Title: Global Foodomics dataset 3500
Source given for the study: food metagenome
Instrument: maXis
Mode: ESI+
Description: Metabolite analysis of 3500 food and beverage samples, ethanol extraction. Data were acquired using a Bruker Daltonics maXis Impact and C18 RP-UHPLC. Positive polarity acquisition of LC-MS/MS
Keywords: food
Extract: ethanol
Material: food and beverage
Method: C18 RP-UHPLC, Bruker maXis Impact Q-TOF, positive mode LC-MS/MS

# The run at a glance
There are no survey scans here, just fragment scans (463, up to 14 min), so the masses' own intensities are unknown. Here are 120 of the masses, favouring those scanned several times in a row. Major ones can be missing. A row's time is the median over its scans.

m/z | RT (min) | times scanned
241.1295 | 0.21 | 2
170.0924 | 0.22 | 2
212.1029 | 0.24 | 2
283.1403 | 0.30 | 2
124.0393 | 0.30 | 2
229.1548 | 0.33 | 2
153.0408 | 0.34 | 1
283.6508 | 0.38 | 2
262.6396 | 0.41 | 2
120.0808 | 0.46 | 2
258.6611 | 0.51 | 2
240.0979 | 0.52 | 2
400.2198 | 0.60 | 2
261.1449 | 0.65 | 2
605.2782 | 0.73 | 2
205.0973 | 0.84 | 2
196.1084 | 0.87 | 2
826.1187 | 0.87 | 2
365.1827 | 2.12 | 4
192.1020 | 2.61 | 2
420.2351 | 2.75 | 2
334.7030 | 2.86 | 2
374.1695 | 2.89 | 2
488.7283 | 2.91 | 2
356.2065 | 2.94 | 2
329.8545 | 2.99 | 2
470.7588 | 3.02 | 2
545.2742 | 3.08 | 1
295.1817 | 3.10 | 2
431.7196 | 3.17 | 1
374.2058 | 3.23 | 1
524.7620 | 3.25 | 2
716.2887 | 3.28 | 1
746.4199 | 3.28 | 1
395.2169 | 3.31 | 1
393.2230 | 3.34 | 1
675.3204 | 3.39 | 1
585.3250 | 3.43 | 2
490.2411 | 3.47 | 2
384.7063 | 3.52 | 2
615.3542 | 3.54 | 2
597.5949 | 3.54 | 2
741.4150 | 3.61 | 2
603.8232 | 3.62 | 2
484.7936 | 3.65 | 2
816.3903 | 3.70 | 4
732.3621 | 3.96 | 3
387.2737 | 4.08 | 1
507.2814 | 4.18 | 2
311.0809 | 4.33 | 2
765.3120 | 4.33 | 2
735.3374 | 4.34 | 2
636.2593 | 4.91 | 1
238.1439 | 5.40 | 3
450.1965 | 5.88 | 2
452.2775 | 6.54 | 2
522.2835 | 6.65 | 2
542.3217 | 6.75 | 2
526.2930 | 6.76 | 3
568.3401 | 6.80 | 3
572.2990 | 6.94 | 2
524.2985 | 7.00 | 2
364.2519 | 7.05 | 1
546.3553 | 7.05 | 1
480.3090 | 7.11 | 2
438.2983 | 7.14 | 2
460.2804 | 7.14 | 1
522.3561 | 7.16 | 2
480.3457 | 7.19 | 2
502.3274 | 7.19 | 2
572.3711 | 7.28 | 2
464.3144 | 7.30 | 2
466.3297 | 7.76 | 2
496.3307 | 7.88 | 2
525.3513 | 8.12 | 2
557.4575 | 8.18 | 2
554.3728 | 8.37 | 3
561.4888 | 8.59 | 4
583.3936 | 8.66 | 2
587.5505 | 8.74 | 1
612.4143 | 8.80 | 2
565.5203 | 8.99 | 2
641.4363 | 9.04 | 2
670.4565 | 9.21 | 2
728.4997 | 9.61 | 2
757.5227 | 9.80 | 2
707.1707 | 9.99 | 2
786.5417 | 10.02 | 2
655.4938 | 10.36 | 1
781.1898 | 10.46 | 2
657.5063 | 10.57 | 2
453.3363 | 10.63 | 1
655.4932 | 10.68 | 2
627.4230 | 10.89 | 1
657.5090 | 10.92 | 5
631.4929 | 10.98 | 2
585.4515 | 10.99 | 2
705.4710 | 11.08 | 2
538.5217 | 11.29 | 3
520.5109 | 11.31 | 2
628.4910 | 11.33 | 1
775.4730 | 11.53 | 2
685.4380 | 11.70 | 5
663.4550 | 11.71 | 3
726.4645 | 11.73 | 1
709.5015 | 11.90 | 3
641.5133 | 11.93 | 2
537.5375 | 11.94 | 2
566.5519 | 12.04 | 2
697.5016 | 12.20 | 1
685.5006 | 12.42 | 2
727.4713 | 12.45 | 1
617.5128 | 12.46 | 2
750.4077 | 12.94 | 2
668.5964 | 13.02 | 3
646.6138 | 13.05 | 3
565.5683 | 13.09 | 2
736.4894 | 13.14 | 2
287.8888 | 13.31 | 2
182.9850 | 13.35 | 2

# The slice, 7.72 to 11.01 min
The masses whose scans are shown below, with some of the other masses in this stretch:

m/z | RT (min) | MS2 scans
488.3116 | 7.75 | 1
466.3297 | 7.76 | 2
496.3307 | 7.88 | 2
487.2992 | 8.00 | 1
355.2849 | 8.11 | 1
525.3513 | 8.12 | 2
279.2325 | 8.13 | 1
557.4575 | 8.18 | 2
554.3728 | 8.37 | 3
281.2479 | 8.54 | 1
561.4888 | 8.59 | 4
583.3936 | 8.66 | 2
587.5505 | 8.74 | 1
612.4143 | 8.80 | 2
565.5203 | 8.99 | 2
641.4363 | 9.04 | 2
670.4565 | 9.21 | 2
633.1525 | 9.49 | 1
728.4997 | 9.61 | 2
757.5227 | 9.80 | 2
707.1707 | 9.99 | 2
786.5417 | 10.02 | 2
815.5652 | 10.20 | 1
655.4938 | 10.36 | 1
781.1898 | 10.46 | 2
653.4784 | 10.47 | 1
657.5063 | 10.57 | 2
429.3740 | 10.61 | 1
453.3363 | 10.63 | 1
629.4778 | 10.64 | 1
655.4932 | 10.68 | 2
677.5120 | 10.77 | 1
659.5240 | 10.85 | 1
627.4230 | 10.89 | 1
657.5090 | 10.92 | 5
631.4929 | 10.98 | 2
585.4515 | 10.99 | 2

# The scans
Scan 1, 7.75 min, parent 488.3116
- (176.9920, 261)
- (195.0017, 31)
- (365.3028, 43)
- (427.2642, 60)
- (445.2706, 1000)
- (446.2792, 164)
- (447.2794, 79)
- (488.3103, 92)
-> Likely the lipid LPE O-18:1 (C23H48NO6P, [M+Na]+). Confidence 0.72.
Peak assignments:
488.3103 C23H48NNaO6P+ precursor
445.2706 C21H43NaO6P+ (C2H5N lost)
365.3028 C21H42NaO3+ (C2H6NO3P lost)
176.9920 C3H7NaO5P+

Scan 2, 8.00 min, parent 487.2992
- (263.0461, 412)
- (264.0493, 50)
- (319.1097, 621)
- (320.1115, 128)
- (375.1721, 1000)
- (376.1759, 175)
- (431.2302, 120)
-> Tentatively CC(C)(C)c1cc2c(c(C(C)(C)C)c1)OP(=O)(O)Oc1c(cc(C(C)(C)C)cc1C(C)(C)C)C2 (C29H43O4P, [M+H]+). Confidence 0.54.
Possible structures for C29H43O4P [M+H]+ (probability):
54% CC(C)(C)c1cc2c(c(C(C)(C)C)c1)OP(=O)(O)Oc1c(cc(C(C)(C)C)cc1C(C)(C)C)C2
4% CC(C)(C)c1ccc2c(C(C)(C)C)c1Cc1c(C(C)(C)C)ccc(c1C(C)(C)C)OP(=O)(O)O2
4% COP1(=O)Oc2c(cc(C(C)(C)C)cc2C(C)(C)C)-c2cc(C(C)(C)C)cc(C(C)(C)C)c2O1
4% CC(C)(C)c1cc2c(c(C(C)(C)C)c1)Cc1c(cc(C(C)(C)C)cc1C(C)(C)C)OP(=O)(O)O2
34% something else
Peak assignments:
375.1721 C21H28O4P+ (C8H16 lost)
319.1097 C17H20O4P+ (C12H24 lost)
263.0461 C13H12O4P+

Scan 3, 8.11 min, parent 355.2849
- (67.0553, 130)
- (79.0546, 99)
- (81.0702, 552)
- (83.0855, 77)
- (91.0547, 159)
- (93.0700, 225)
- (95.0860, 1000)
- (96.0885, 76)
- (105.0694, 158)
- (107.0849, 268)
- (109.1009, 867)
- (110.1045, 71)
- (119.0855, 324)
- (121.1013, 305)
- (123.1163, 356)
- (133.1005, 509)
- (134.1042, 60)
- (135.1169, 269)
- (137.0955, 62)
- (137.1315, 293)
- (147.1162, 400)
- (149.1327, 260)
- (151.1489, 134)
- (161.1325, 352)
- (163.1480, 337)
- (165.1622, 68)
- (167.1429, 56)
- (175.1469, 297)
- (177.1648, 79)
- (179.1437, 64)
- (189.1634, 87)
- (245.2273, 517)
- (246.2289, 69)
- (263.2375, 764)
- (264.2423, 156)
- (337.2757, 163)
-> Ion C21H39O4+, likely [M+H]+ of C21H38O4; structure open. Confidence 0.95.
Peak assignments:
263.2375 C18H31O+ (C3H8O3 lost)
245.2273 C18H29+
189.1634 C14H21+
179.1437 C12H19O+ (C9H20O3 lost)
167.1429 C11H19O+ (C10H20O3 lost)
163.1480 C12H19+ (C9H20O4 lost)
161.1325 C12H17+
151.1489 C11H19+
149.1327 C11H17+
147.1162 C11H15+
137.1315 C10H17+
137.0955 C9H13O+
135.1169 C10H15+
133.1005 C10H13+
123.1163 C9H15+
121.1013 C9H13+
119.0855 C9H11+
109.1009 C8H13+
107.0849 C8H11+
105.0694 C8H9+
95.0860 C7H11+
93.0700 C7H9+
91.0547 C7H7+
83.0855 C6H11+
81.0702 C6H9+
79.0546 C6H7+

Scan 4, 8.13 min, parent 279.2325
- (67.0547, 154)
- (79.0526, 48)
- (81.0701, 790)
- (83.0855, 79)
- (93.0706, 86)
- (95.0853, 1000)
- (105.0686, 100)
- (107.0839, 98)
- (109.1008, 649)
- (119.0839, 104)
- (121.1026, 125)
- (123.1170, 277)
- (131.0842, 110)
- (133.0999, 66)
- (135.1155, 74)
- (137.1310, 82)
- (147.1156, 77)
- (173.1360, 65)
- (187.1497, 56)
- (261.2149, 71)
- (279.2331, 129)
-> Likely the lipid FA 18:3 (C18H30O2, [M+H]+). Confidence 0.82.
Peak assignments:
279.2331 C18H31O2+ precursor
123.1170 C9H15+ (C9H16O2 lost)
109.1008 C8H13+ (C10H18O2 lost)
95.0853 C7H11+ (C11H20O2 lost)
93.0706 C7H9+ (C11H22O2 lost)
83.0855 C6H11+ (C12H20O2 lost)
81.0701 C6H9+ (C12H22O2 lost)
67.0547 C5H7+

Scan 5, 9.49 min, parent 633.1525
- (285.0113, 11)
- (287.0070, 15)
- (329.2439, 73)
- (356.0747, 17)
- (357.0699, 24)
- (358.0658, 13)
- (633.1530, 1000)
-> Reads as siloxane background ion. This scan alone may not settle the call. Confidence 0.93.

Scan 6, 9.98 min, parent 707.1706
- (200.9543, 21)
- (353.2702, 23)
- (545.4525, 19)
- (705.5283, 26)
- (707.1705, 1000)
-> Reads as siloxane background ion. This scan alone may not settle the call. Confidence 0.93.

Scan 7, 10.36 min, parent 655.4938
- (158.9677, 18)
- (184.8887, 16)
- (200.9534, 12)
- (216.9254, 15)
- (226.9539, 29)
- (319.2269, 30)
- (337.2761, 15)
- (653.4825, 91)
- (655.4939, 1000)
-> Tentative composition C39H68NaO6+. This scan alone may not settle the call.

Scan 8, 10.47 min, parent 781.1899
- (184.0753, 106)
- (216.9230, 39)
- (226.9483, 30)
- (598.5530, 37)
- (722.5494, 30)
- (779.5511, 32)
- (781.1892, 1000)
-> Reads as siloxane background ion. This scan alone may not settle the call. Confidence 0.93.

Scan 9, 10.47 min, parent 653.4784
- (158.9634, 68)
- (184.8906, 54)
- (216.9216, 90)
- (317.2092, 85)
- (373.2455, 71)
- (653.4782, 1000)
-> Tentative composition C39H66NaO6+. This scan alone may not settle the call.

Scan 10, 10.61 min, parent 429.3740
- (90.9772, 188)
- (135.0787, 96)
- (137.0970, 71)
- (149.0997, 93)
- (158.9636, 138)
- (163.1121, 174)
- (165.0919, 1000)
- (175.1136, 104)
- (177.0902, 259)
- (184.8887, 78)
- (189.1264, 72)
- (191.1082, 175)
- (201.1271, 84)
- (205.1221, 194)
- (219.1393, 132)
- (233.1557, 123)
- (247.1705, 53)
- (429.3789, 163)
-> Ion formula C29H49O2+; adduct and structure open. Confidence 0.94. Likely class: Prenol lipids. This scan alone may not settle the call.
Peak assignments:
205.1221 C13H17O2+
201.1271 C14H17O+
189.1264 C13H17O+
177.0902 C11H13O2+
165.0919 C10H13O2+
163.1121 C11H15O+
137.0970 C9H13O+

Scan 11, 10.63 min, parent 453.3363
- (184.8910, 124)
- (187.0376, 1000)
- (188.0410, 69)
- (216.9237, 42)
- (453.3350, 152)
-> Tentative composition C28H46NaO3+. Another ion of the same compound would help confirm this.

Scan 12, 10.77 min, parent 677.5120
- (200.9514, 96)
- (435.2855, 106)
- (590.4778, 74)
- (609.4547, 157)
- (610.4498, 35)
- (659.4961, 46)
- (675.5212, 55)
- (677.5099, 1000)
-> Ion C37H70N2NaO7+, likely [M+Na]+ of C37H70N2O7; structure open. This scan alone may not settle the call. Confidence 0.77.
Possible structures for C37H70N2O7 [M+Na]+ (probability):
35% CC(C)CCCCCCCCCCCC(=O)OC(CCCCCCCCCCCC(C)C)CC(=O)NCC(=O)NC(CO)C(=O)O
5% NAGlySer 15:0/17:0, CCCCCCCCCCCCCCC(=O)OC(CCCCCCCC)CCCCCCCC(=O)NCC(=O)NC(CO)C(=O)O
3% CCCC(C)CCCCCCCCCC(CC(=O)NCC(=O)NC(CO)C(=O)O)OC(=O)CCCCCCCCCCCC(C)C
57% something else
Peak assignments:
677.5099 C37H70N2NaO7+ precursor
659.4961 C37H68N2NaO6+ (H2O lost)

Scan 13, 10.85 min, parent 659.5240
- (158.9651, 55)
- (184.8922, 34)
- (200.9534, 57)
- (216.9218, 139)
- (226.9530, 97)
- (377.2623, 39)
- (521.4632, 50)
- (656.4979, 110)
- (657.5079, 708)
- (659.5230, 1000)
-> Ion formula C39H72NaO6+; adduct and structure open. This scan alone may not settle the call.

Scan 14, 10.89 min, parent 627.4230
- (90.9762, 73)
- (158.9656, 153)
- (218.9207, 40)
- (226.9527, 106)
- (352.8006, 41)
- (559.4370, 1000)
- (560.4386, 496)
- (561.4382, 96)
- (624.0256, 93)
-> Ion C36H60NaO7+, likely [M+Na]+ of C36H60O7; structure open. This scan alone may not settle the call. Confidence 0.73.
Peak assignments:
559.4370 C35H59O5+ (CHNaO2 lost)

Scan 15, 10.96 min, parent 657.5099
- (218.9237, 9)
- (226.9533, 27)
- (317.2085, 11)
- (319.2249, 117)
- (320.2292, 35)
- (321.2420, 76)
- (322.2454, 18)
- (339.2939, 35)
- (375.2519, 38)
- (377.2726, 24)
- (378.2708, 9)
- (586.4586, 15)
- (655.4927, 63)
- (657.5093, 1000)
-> Ion C39H70NaO6+, likely [M+Na]+ of C39H70O6; structure open. Confidence 0.96.
Peak assignments:
657.5093 C39H70NaO6+ precursor
321.2420 C20H33O3+
319.2249 C18H32NaO3+
317.2085 C18H30NaO3+

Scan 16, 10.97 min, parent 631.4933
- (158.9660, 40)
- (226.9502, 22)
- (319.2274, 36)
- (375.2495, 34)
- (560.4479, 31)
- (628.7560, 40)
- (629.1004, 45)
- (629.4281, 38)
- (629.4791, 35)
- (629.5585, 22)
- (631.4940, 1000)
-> Tentative composition C37H68NaO6+. This scan alone may not settle the call.

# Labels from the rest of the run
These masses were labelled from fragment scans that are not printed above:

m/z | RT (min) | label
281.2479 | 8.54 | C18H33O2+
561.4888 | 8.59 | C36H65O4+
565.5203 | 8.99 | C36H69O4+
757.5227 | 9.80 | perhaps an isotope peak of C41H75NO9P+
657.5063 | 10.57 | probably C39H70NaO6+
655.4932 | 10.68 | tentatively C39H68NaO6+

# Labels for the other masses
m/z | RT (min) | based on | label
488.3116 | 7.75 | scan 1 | likely LPE O-18:1, C23H48NO6P [M+Na]+
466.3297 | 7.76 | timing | probably [M+H]+ of the molecule that gives 488.3116 (likely LPE O-18:1)
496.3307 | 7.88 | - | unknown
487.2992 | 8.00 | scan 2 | tentatively CC(C)(C)c1cc2c(c(C(C)(C)C)c1)OP(=O)(O)Oc1c(cc(C(C)(C)C)cc1C(C)(C)C)C2, C29H43O4P [M+H]+, usually a lab contaminant
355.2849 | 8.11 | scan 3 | probably C21H38O4 [M+H]+
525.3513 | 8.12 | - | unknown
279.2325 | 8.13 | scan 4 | likely FA 18:3, C18H30O2 [M+H]+
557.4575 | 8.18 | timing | probably [2M+H]+ of the molecule that gives 279.2325 (likely FA 18:3)
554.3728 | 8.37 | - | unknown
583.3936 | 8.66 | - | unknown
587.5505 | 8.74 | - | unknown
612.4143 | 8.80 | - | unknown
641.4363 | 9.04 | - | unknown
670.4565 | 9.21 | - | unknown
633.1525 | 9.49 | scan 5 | probably a siloxane background ion
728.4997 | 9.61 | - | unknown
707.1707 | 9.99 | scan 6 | probably a siloxane background ion
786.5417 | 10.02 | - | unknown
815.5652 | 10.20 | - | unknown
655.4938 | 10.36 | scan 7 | tentatively C39H68NaO6+
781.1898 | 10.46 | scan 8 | probably a siloxane background ion
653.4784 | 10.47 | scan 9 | tentatively C39H66NaO6+
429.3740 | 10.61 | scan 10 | probably C29H49O2+
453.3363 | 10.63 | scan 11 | tentatively C28H46NaO3+
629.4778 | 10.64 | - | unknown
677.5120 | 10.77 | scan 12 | probably C37H70N2O7 [M+Na]+
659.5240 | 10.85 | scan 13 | probably C39H72NaO6+
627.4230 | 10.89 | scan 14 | probably C36H60O7 [M+Na]+
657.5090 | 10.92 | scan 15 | probably C39H70O6 [M+Na]+
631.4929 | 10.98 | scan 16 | tentatively C37H68NaO6+
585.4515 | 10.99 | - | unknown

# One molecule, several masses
- At 7.75 min, 2 masses probably come from one molecule, likely LPE O-18:1 (C23H48NO6P): 488.3116 [M+Na]+ and 466.3297 [M+H]+.
- At 8.13 min, 2 masses probably come from one molecule, likely FA 18:3 (C18H30O2): 279.2325 [M+H]+ and 557.4575 [2M+H]+.